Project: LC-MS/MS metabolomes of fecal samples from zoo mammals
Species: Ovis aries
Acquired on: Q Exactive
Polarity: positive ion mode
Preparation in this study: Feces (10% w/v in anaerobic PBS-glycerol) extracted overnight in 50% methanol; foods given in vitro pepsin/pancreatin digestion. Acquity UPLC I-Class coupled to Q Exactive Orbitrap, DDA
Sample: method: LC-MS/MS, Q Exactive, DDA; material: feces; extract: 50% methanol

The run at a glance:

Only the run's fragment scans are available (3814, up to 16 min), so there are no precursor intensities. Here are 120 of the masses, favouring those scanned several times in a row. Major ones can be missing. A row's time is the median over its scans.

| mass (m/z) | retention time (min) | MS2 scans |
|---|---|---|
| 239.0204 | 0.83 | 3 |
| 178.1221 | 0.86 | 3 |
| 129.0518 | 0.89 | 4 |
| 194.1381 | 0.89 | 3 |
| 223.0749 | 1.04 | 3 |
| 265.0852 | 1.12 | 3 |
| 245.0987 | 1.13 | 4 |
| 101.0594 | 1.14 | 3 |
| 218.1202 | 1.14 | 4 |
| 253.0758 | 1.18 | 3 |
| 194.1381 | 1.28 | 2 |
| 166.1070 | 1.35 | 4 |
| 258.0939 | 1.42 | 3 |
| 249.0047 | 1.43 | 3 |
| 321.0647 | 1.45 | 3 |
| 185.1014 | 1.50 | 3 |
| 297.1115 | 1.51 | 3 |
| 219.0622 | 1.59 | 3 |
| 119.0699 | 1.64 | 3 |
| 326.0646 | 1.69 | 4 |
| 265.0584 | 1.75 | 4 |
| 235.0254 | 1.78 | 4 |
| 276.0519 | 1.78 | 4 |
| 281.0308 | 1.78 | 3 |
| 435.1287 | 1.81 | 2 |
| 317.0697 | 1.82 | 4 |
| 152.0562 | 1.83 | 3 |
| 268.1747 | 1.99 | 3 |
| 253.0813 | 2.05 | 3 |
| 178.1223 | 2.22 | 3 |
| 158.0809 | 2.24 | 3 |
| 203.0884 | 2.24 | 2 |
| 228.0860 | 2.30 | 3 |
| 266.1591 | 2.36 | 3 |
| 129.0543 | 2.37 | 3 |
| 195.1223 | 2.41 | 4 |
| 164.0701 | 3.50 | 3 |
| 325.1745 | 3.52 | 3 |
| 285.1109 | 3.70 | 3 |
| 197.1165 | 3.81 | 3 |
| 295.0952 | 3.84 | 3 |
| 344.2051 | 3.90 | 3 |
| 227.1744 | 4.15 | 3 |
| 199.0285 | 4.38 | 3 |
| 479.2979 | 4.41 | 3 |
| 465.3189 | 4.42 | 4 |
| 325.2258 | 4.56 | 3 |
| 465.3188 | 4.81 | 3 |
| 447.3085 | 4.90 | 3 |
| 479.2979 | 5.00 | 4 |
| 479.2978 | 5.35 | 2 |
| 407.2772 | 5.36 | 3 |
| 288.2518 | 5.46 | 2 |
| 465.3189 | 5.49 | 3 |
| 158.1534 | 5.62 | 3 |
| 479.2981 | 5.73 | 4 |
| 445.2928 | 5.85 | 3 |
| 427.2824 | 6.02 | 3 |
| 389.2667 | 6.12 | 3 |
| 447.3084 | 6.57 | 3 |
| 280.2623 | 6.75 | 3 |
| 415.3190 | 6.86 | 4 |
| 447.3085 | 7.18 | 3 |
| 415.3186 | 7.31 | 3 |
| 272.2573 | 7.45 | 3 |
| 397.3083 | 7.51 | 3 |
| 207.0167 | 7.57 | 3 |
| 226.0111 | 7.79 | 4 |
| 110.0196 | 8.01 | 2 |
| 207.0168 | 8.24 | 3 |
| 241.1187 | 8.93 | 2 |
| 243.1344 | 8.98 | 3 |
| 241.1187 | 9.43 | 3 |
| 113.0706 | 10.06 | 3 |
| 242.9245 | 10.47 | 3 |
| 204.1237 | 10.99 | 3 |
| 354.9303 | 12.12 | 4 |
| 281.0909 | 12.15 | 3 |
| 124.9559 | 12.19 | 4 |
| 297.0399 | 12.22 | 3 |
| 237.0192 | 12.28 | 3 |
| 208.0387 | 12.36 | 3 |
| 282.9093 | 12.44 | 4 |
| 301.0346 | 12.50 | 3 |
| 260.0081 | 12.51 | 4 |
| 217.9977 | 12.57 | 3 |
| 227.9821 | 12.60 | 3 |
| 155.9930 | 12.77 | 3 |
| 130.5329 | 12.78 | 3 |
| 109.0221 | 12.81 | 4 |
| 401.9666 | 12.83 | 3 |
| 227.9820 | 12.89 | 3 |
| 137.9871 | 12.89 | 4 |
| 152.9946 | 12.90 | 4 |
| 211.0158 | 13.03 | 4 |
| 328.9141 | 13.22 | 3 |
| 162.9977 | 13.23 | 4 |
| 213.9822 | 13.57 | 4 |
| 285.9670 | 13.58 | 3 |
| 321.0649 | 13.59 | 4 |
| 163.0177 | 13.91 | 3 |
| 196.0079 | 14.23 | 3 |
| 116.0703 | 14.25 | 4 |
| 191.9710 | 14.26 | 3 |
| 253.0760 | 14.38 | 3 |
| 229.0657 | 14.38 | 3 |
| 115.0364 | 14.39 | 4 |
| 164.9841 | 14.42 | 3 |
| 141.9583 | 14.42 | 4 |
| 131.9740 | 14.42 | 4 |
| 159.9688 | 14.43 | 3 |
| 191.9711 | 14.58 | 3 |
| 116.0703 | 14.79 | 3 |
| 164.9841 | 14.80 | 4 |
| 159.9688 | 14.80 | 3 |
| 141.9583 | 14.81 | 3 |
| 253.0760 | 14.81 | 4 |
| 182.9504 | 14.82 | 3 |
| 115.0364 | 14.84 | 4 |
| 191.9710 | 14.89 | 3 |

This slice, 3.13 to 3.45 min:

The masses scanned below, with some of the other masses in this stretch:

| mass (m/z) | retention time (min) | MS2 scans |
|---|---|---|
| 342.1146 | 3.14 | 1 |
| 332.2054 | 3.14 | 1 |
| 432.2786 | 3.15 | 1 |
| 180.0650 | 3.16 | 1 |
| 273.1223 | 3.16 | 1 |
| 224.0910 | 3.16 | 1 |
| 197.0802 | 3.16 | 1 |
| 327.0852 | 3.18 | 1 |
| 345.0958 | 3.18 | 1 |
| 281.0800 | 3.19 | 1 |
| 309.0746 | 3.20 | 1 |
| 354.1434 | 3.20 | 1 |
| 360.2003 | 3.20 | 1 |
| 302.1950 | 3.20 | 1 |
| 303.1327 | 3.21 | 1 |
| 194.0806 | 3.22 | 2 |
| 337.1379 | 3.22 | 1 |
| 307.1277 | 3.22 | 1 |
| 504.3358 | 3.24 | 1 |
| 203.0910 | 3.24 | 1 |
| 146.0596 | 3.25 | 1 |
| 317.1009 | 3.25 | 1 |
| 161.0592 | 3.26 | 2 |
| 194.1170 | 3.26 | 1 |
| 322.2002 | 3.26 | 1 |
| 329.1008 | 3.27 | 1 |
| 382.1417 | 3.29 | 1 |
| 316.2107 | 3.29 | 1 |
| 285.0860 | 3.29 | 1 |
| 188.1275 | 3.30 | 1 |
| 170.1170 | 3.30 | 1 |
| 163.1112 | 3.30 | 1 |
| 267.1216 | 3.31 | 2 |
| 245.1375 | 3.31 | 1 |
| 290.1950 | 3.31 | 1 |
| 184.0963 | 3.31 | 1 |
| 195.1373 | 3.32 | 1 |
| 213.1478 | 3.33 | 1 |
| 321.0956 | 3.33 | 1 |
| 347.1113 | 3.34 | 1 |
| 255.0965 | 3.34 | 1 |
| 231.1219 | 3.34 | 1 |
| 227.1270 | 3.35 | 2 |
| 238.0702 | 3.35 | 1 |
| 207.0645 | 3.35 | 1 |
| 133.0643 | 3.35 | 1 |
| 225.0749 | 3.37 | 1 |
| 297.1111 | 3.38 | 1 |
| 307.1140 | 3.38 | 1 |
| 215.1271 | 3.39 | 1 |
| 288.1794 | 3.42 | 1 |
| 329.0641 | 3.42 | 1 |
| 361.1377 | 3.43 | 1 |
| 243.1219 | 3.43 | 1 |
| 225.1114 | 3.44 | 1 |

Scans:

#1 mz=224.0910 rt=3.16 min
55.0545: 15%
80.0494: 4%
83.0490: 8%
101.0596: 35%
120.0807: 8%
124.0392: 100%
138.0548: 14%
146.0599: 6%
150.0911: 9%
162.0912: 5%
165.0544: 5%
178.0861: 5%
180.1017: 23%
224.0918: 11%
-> C11H14NO4+; most likely C11H14NO4 as [M]+. No structure assigned.
Peak formulas, by exact mass: 55.0545: C4H7+; 80.0494: C5H6N+; 83.0490: C5H7O+; 101.0596: C5H9O2+; 120.0807: C8H10N+; 124.0392: C6H6NO2+; 138.0548: C7H8NO2+; 146.0599: C9H8NO+; 150.0911: C9H12NO+; 162.0912: C10H12NO+; 165.0544: C9H9O3+; 178.0861: C10H12NO2+; 180.1017: C10H14NO2+; 224.0918: C11H14NO4+ (precursor)
Possible structures for C11H14NO4 [M]+ (probability): O=C(O)CCCC[n+]1cccc(C(=O)O)c1 (in silico), p=0.15; none of these, p=0.85

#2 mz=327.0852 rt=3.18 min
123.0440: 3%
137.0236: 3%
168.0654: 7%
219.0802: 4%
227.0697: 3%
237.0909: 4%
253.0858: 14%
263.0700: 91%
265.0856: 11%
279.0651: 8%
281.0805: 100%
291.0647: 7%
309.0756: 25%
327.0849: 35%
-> C18H15O6+; most likely C18H14O6 as [M+H]+. No structure assigned.
Peak formulas, by exact mass: 253.0858: C16H13O3+; 263.0700: C17H11O3+; 265.0856: C17H13O3+; 279.0651: C17H11O4+; 281.0805: C17H13O4+; 291.0647: C18H11O4+; 309.0756: C18H13O5+; 327.0849: C18H15O6+ (precursor)

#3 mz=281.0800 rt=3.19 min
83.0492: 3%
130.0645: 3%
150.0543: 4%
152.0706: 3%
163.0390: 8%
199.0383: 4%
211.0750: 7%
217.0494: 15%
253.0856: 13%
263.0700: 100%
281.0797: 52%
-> Composition C17H13O4+; not identified further.
Peak formulas, by exact mass: 163.0390: C9H7O3+; 199.0383: C12H7O3+; 211.0750: C14H11O2+; 217.0494: C12H9O4+; 253.0856: C16H13O3+; 263.0700: C17H11O3+; 281.0797: C17H13O4+ (precursor)

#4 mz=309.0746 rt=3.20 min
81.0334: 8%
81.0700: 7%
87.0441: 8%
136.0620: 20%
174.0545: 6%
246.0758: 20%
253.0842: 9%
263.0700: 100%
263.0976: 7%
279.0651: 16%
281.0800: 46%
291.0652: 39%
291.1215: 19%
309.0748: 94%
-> Appears at about the same time as scan 2, and the two masses fit one molecule, C18H14O6, as [M+H]+ there and [M+H-H2O]+ here. That would make the ion C18H13O5+.
Peak formulas, by exact mass: 81.0334: C5H5O+; 263.0700: C17H11O3+; 279.0651: C17H11O4+; 281.0800: C17H13O4+; 291.0652: C18H11O4+; 309.0748: C18H13O5+ (precursor)

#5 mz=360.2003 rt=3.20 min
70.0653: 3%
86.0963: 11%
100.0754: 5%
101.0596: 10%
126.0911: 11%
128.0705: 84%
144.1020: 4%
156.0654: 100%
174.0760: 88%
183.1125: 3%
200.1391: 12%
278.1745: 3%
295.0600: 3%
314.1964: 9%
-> C17H30NO7+; most likely C17H29NO7 as [M+H]+. No structure assigned. Likely class: Carboxylic acids and derivatives.
Peak formulas, by exact mass: 86.0963: C5H12N+; 100.0754: C5H10NO+; 101.0596: C5H9O2+; 126.0911: C7H12NO+; 128.0705: C6H10NO2+; 144.1020: C7H14NO2+; 156.0654: C7H10NO3+; 174.0760: C7H12NO4+; 314.1964: C16H28NO5+

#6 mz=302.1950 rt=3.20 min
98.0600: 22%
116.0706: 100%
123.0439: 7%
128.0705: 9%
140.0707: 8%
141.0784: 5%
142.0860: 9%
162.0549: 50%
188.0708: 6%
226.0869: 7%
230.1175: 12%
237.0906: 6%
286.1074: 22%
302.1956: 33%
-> Composition C15H28NO5+; not identified further.
Peak formulas, by exact mass: 98.0600: C5H8NO+; 116.0706: C5H10NO2+; 123.0439: C7H7O2+; 128.0705: C6H10NO2+; 140.0707: C7H10NO2+; 142.0860: C7H12NO2+; 162.0549: C9H8NO2+; 302.1956: C15H28NO5+ (precursor)

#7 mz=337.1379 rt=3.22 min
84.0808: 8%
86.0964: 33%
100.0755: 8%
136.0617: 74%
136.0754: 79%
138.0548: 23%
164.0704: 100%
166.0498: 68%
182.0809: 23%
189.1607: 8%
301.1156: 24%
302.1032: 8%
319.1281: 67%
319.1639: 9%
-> Composition C16H21N2O6+; not identified further.
Peak formulas, by exact mass: 84.0808: C5H10N+; 86.0964: C5H12N+; 100.0755: C5H10NO+; 136.0754: C8H10NO+; 138.0548: C7H8NO2+; 164.0704: C9H10NO2+; 166.0498: C8H8NO3+; 182.0809: C9H12NO3+; 302.1032: C16H16NO5+; 319.1281: C16H19N2O5+

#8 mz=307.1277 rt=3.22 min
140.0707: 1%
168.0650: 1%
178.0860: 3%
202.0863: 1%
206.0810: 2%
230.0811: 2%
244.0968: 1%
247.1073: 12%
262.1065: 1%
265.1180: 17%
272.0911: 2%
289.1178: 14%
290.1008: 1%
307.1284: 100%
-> C15H19N2O5+; most likely C15H18N2O5 as [M+H]+. No structure assigned.
Peak formulas, by exact mass: 140.0707: C7H10NO2+; 168.0650: C8H10NO3+; 178.0860: C10H12NO2+; 202.0863: C12H12NO2+; 206.0810: C11H12NO3+; 230.0811: C13H12NO3+; 244.0968: C14H14NO3+; 247.1073: C13H15N2O3+; 262.1065: C14H16NO4+; 265.1180: C13H17N2O4+; 272.0911: C15H14NO4+; 289.1178: C15H17N2O4+; 307.1284: C15H19N2O5+ (precursor)

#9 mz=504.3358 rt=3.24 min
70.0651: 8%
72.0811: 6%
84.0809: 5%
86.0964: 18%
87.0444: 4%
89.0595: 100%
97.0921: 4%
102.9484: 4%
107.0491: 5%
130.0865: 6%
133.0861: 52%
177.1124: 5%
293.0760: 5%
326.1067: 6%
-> C22H50NO11+; most likely C22H46O11 as [M+NH4]+. No structure assigned. Likely class: Organooxygen compounds.
Peak formulas, by exact mass: 87.0444: C4H7O2+; 89.0595: C4H9O2+; 107.0491: C7H7O+; 133.0861: C6H13O3+; 177.1124: C8H17O4+
Possible structures for C22H46O11 [M+NH4]+ (probability): CC(O)COC(C)COCCOCCOCCOCCOCCOCCOCCOCCO (in silico), p=0.08; COCCOCCOCCOCCOCCOCCOCCOCCOCCOCCOC, p=0.08; COCCOCCOCCOCCOCCOCCOCCOCCOCCOCCCO, p=0.03; none of these, p=0.81

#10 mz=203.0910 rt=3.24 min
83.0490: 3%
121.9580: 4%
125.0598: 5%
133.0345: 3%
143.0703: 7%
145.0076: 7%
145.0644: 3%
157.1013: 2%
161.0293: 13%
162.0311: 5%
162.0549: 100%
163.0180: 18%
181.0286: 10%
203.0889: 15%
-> By mass alone: 143.0703 C7H11O3+, 125.0598 C7H9O2+. No confident formula. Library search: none.

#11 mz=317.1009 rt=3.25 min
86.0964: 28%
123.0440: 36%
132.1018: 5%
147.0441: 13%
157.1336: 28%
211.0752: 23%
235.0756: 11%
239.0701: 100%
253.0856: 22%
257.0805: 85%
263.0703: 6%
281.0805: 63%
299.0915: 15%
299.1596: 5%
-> Losses from the precursor: H2O to 299.0915, 2 H2O to 281.0805, C2H4O2 to 257.0805, CH2O2 + H2O to 253.0856. Formula candidates: C10H17N6O4S+, score 0.57. The first would be C10H16N6O4S as [M+H]+. If C10H17N6O4S+: assigned product ions: 299.0915 C10H15N6O3S+, 281.0805 C10H13N6O2S+, 263.0703 C10H11N6OS+, 257.0805 C8H13N6O2S+, 253.0856 C9H13N6OS+, 239.0701 C8H11N6OS+, 235.0756 C9H11N6S+, 157.1336 C8H17N2O+, 132.1018 C6H14NO2+, 86.0964 C5H12N+. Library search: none.

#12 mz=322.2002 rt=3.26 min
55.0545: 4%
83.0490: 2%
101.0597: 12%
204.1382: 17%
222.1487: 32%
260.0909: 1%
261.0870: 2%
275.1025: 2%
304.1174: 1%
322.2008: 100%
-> Composition C18H28NO4+; not identified further.
Peak formulas, by exact mass: 55.0545: C4H7+; 83.0490: C5H7O+; 101.0597: C5H9O2+; 204.1382: C13H18NO+; 222.1487: C13H20NO2+; 322.2008: C18H28NO4+ (precursor)

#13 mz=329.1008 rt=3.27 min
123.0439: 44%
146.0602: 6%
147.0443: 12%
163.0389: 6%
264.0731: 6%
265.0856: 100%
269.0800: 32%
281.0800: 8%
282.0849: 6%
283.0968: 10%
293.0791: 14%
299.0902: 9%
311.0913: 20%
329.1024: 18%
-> Tentatively Americanin D, O=CC=Cc1cc(O)c2c(c1)C(CO)C(c1ccc(O)c(O)c1)O2 (C18H16O6, [M+H]+).
Peak formulas, by exact mass: 123.0439: C7H7O2+; 147.0443: C9H7O2+; 163.0389: C9H7O3+; 265.0856: C17H13O3+; 269.0800: C16H13O4+; 281.0800: C17H13O4+; 283.0968: C17H15O4+; 299.0902: C17H15O5+; 311.0913: C18H15O5+; 329.1024: C18H17O6+ (precursor)
Possible structures for C18H16O6 [M+H]+ (probability): Americanin D, O=CC=Cc1cc(O)c2c(c1)C(CO)C(c1ccc(O)c(O)c1)O2, p=0.52; Americanin a, O=CC=Cc1ccc2c(c1)OC(CO)C(c1ccc(O)c(O)c1)O2, p=0.18; none of these, p=0.30

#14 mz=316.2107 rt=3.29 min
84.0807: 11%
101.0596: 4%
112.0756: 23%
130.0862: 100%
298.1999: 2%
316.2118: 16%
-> C16H30NO5+; most likely C16H29NO5 as [M+H]+. No structure assigned.
Peak formulas, by exact mass: 84.0807: C5H10N+; 112.0756: C6H10NO+; 130.0862: C6H12NO2+; 316.2118: C16H30NO5+ (precursor)

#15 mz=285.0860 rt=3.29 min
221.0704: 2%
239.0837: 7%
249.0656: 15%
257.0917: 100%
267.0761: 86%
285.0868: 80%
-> Composition C15H13N2O4+; not identified further.
Peak formulas, by exact mass: 249.0656: C15H9N2O2+; 257.0917: C14H13N2O3+; 267.0761: C15H11N2O3+; 285.0868: C15H13N2O4+ (precursor)

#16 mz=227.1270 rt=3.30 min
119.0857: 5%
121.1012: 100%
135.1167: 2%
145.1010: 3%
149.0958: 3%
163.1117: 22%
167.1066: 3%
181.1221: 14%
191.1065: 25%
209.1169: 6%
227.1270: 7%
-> C12H19O4+; most likely C12H18O4 as [M+H]+. No structure assigned.
Peak formulas, by exact mass: 119.0857: C9H11+; 121.1012: C9H13+; 163.1117: C11H15O+; 181.1221: C11H17O2+; 191.1065: C12H15O2+; 209.1169: C12H17O3+; 227.1270: C12H19O4+ (precursor)
Possible structures for C12H18O4 [M+H]+ (probability): 12-hydroxyjasmonic acid, O=C(O)CC1CCC(=O)C1CC=CCCO, p=0.14; 5-[4-(5-oxooxolan-2-yl)butyl]oxolan-2-one, O=C1CCC(CCCCC2CCC(=O)O2)O1, p=0.14; none of these, p=0.72

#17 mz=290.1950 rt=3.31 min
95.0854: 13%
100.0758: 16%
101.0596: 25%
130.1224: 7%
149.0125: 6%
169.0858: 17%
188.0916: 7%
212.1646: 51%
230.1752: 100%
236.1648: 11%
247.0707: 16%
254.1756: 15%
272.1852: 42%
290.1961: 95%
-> C14H28NO5+; most likely C14H27NO5 as [M+H]+. No structure assigned.
Peak formulas, by exact mass: 95.0854: C7H11+; 100.0758: C5H10NO+; 101.0596: C5H9O2+; 130.1224: C7H16NO+; 188.0916: C8H14NO4+; 212.1646: C12H22NO2+; 230.1752: C12H24NO3+; 236.1648: C14H22NO2+; 254.1756: C14H24NO3+; 272.1852: C14H26NO4+; 290.1961: C14H28NO5+ (precursor)

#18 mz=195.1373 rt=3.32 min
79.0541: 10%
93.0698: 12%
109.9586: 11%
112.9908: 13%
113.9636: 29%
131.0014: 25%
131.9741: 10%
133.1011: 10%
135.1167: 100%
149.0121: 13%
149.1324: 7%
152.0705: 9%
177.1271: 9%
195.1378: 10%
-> Composition C12H19O2+; not identified further.
Peak formulas, by exact mass: 79.0541: C6H7+; 93.0698: C7H9+; 133.1011: C10H13+; 135.1167: C10H15+; 149.1324: C11H17+; 177.1271: C12H17O+; 195.1378: C12H19O2+ (precursor)

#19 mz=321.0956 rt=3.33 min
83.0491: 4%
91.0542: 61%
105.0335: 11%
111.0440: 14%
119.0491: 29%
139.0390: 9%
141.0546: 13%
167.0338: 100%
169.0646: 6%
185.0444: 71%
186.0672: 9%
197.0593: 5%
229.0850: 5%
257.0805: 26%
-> C16H17O7+; most likely C16H16O7 as [M+H]+. No structure assigned.
Peak formulas, by exact mass: 83.0491: C5H7O+; 91.0542: C7H7+; 105.0335: C7H5O+; 111.0440: C6H7O2+; 119.0491: C8H7O+; 139.0390: C7H7O3+; 141.0546: C7H9O3+; 167.0338: C8H7O4+; 169.0646: C12H9O+; 185.0444: C8H9O5+; 197.0593: C13H9O2+; 229.0850: C14H13O3+; 257.0805: C15H13O4+

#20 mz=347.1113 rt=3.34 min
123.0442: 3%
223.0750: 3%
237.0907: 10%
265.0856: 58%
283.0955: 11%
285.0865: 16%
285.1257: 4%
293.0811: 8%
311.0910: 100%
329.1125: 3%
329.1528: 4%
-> C18H19O7+; most likely C18H18O7 as [M+H]+. No structure assigned.
Peak formulas, by exact mass: 237.0907: C16H13O2+; 265.0856: C17H13O3+; 283.0955: C17H15O4+; 293.0811: C18H13O4+; 311.0910: C18H15O5+
Possible structures for C18H18O7 [M+H]+ (probability): Icacenone, O=C1CC2C(CC3OC(=O)C4C3C23COC4(O)C(O)C3)c2occc21, p=0.10; O=C1OCC(C(O)c2ccc(O)c(O)c2)C1Cc1ccc(O)c(O)c1, p=0.06; O=C(O)CCCC1=C(CCCC(=O)O)C(=O)c2c(O)cccc2C1=O, p=0.03; none of these, p=0.81

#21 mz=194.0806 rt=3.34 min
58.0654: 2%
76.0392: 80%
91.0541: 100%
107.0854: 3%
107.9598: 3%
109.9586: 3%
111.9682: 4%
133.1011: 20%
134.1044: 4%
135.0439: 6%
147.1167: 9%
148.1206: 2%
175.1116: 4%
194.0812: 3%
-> [M+H]+ of C10H11NO3: Phenylacetylglycine, O=C(O)CNC(=O)Cc1ccccc1. Likely class: Carboxylic acids and derivatives.
Peak formulas, by exact mass: 76.0392: C2H6NO2+; 91.0541: C7H7+ benzyl/tropylium; 135.0439: C8H7O2+; 194.0812: C10H12NO3+ (precursor)
Possible structures for C10H11NO3 [M+H]+ (probability): Phenylacetylglycine, O=C(O)CNC(=O)Cc1ccccc1, p=0.90; none of these, p=0.10

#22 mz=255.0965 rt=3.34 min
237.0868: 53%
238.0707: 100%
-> Composition C11H15N2O5+; not identified further.
Peak formulas, by exact mass: 237.0868: C11H13N2O4+; 238.0707: C11H12NO5+

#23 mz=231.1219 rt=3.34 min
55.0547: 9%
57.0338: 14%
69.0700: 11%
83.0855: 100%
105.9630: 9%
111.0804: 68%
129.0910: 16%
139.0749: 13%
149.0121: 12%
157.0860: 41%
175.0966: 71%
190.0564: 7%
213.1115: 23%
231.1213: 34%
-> Composition C11H19O5+; not identified further.
Peak formulas, by exact mass: 55.0547: C4H7+; 57.0338: C3H5O+; 69.0700: C5H9+; 83.0855: C6H11+; 111.0804: C7H11O+; 129.0910: C7H13O2+; 139.0749: C8H11O2+; 157.0860: C8H13O3+; 175.0966: C8H15O4+; 213.1115: C11H17O4+; 231.1213: C11H19O5+ (precursor)
Possible structures for C11H18O5 [M+H]+ (probability): 8-(oxiran-2-ylmethoxy)-8-oxooctanoic acid, O=C(O)CCCCCCC(=O)OCC1CO1, p=0.24; O=C1CCCCCCC(=O)OC(CO)CO1 (in silico), p=0.03; none of these, p=0.73

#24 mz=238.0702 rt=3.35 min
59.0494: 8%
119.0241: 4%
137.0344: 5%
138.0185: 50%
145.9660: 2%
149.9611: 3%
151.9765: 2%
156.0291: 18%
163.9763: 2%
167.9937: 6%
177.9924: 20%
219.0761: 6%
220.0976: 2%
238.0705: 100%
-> Composition C11H12NO5+; not identified further. Another ion of the same compound would help confirm this.
Peak formulas, by exact mass: 59.0494: C3H7O+; 138.0185: C6H4NO3+; 156.0291: C6H6NO4+; 238.0705: C11H12NO5+ (precursor)

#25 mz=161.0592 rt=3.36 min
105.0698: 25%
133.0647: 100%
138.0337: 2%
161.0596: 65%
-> Composition C10H9O2+; not identified further.
Peak formulas, by exact mass: 105.0698: C8H9+; 133.0647: C9H9O+; 161.0596: C10H9O2+ (precursor)

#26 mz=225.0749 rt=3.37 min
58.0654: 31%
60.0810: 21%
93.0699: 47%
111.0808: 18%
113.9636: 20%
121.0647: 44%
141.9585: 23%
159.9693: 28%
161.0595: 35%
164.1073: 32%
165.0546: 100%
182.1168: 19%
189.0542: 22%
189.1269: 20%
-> Composition C11H13O5+; not identified further.
Peak formulas, by exact mass: 93.0699: C7H9+; 111.0808: C7H11O+; 121.0647: C8H9O+; 161.0595: C10H9O2+; 165.0546: C9H9O3+; 189.0542: C11H9O3+

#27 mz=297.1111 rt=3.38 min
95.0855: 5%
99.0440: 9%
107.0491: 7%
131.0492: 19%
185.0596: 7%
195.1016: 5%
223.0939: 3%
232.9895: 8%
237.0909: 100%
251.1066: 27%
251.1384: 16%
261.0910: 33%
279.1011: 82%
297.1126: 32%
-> Composition C18H17O4+; not identified further.
Peak formulas, by exact mass: 95.0855: C7H11+; 99.0440: C5H7O2+; 107.0491: C7H7O+; 131.0492: C9H7O+; 185.0596: C12H9O2+; 237.0909: C16H13O2+; 251.1066: C17H15O2+; 261.0910: C18H13O2+; 279.1011: C18H15O3+; 297.1126: C18H17O4+ (precursor)

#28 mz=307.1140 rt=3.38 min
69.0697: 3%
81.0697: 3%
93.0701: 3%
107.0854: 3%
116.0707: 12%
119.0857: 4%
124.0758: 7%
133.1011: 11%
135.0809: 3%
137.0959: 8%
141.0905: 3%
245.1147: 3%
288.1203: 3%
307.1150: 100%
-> By mass alone: 137.0959 C9H13O+, 135.0809 C9H11O+, 133.1011 C10H13+, 119.0857 C9H11+, 116.0707 C5H10NO2+, 107.0854 C8H11+, 93.0701 C7H9+, 81.0697 C6H9+, 69.0697 C5H9+. No confident formula. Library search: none.

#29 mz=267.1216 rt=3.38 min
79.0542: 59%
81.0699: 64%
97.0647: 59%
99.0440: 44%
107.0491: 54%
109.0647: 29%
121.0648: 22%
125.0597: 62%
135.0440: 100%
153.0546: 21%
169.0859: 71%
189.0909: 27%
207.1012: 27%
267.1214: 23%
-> Composition C14H19O5+; not identified further.
Peak formulas, by exact mass: 79.0542: C6H7+; 81.0699: C6H9+; 97.0647: C6H9O+; 99.0440: C5H7O2+; 107.0491: C7H7O+; 109.0647: C7H9O+; 121.0648: C8H9O+; 125.0597: C7H9O2+; 135.0440: C8H7O2+; 153.0546: C8H9O3+; 169.0859: C9H13O3+; 189.0909: C12H13O2+; 207.1012: C12H15O3+; 267.1214: C14H19O5+ (precursor)

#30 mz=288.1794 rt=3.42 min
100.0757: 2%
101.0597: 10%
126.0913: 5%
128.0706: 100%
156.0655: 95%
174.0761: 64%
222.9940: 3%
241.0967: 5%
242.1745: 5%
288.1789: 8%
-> C14H26NO5+; most likely C14H25NO5 as [M+H]+. No structure assigned. Likely class: Carboxylic acids and derivatives.
Peak formulas, by exact mass: 101.0597: C5H9O2+; 126.0913: C7H12NO+; 128.0706: C6H10NO2+; 156.0655: C7H10NO3+; 174.0761: C7H12NO4+; 242.1745: C13H24NO3+; 288.1789: C14H26NO5+ (precursor)

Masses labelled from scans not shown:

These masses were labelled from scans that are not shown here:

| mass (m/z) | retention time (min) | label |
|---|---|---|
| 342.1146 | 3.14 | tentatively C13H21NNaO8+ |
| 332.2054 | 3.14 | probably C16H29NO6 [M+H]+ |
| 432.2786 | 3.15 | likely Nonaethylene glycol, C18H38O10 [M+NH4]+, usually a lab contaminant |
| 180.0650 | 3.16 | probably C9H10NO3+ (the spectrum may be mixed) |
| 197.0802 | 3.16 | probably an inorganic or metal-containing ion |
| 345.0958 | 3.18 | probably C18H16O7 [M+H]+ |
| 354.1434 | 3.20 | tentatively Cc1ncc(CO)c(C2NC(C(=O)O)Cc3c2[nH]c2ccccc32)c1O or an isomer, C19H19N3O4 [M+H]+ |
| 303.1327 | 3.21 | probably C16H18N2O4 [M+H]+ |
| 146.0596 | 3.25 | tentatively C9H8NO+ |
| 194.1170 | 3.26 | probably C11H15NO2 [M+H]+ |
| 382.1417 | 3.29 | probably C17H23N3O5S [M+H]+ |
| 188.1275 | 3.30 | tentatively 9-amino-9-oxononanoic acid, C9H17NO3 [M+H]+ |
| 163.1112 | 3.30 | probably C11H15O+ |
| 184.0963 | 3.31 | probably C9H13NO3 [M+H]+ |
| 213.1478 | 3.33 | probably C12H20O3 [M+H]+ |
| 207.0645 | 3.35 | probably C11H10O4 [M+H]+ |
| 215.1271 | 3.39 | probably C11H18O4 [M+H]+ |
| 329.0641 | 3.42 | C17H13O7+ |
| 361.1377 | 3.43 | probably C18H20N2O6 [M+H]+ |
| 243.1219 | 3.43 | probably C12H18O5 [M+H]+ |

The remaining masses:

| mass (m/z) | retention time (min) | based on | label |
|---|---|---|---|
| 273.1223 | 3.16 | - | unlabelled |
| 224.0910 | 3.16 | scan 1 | probably C11H14NO4 [M]+ |
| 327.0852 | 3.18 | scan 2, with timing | probably [M+H-H2O]+ of the molecule that gives 345.0958 (C18H16O7) |
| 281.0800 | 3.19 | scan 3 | C17H13O4+ |
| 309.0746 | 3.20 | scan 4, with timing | probably [M+H-2H2O]+ of the molecule that gives 345.0958 (C18H16O7) |
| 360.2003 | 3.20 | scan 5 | probably C17H29NO7 [M+H]+ |
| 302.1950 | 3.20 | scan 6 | C15H28NO5+ |
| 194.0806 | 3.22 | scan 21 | Phenylacetylglycine, C10H11NO3 [M+H]+ |
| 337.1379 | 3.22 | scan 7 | C16H21N2O6+ |
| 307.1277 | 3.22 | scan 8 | probably C15H18N2O5 [M+H]+ |
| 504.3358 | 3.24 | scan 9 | probably C22H46O11 [M+NH4]+ |
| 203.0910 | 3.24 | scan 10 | unlabelled |
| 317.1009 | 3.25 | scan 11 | unlabelled |
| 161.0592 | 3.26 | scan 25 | C10H9O2+ |
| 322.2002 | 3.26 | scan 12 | C18H28NO4+ |
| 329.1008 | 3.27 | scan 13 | tentatively Americanin D, C18H16O6 [M+H]+ |
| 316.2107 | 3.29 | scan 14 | probably C16H29NO5 [M+H]+ |
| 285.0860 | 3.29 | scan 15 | C15H13N2O4+ |
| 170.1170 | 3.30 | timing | probably [M+H-H2O]+ of the molecule that gives 188.1275 (tentatively 9-amino-9-oxononanoic acid) |
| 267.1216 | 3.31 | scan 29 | C14H19O5+ |
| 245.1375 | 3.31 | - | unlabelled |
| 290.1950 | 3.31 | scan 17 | probably C14H27NO5 [M+H]+ |
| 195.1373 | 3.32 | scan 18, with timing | probably [M+H-H2O]+ of the molecule that gives 213.1478 (C12H20O3) |
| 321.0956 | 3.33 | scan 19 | probably C16H16O7 [M+H]+ |
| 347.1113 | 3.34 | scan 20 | probably C18H18O7 [M+H]+ |
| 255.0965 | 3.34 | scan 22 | C11H15N2O5+ |
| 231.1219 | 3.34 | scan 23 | C11H19O5+ |
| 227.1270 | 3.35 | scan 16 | probably C12H18O4 [M+H]+ |
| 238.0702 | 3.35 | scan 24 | probably C11H12NO5+ |
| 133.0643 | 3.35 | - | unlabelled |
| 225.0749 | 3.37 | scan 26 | C11H13O5+ |
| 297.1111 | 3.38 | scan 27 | C18H17O4+ |
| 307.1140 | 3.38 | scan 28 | unlabelled |
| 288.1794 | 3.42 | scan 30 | probably C14H25NO5 [M+H]+ |
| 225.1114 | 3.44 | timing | probably [M+H-H2O]+ of the molecule that gives 243.1219 (C12H18O5) |

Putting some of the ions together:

- At 3.18 min, 3 masses probably come from one molecule, C18H16O7: 345.0958 [M+H]+, 327.0852 [M+H-H2O]+ and 309.0746 [M+H-2H2O]+.
- At 3.30 min, 2 masses probably come from one molecule, tentatively 9-amino-9-oxononanoic acid (C9H17NO3): 188.1275 [M+H]+ and 170.1170 [M+H-H2O]+.
- At 3.33 min, 2 masses probably come from one molecule, C12H20O3: 213.1478 [M+H]+ and 195.1373 [M+H-H2O]+.
- At 3.43 min, 2 masses probably come from one molecule, C12H18O5: 243.1219 [M+H]+ and 225.1114 [M+H-H2O]+.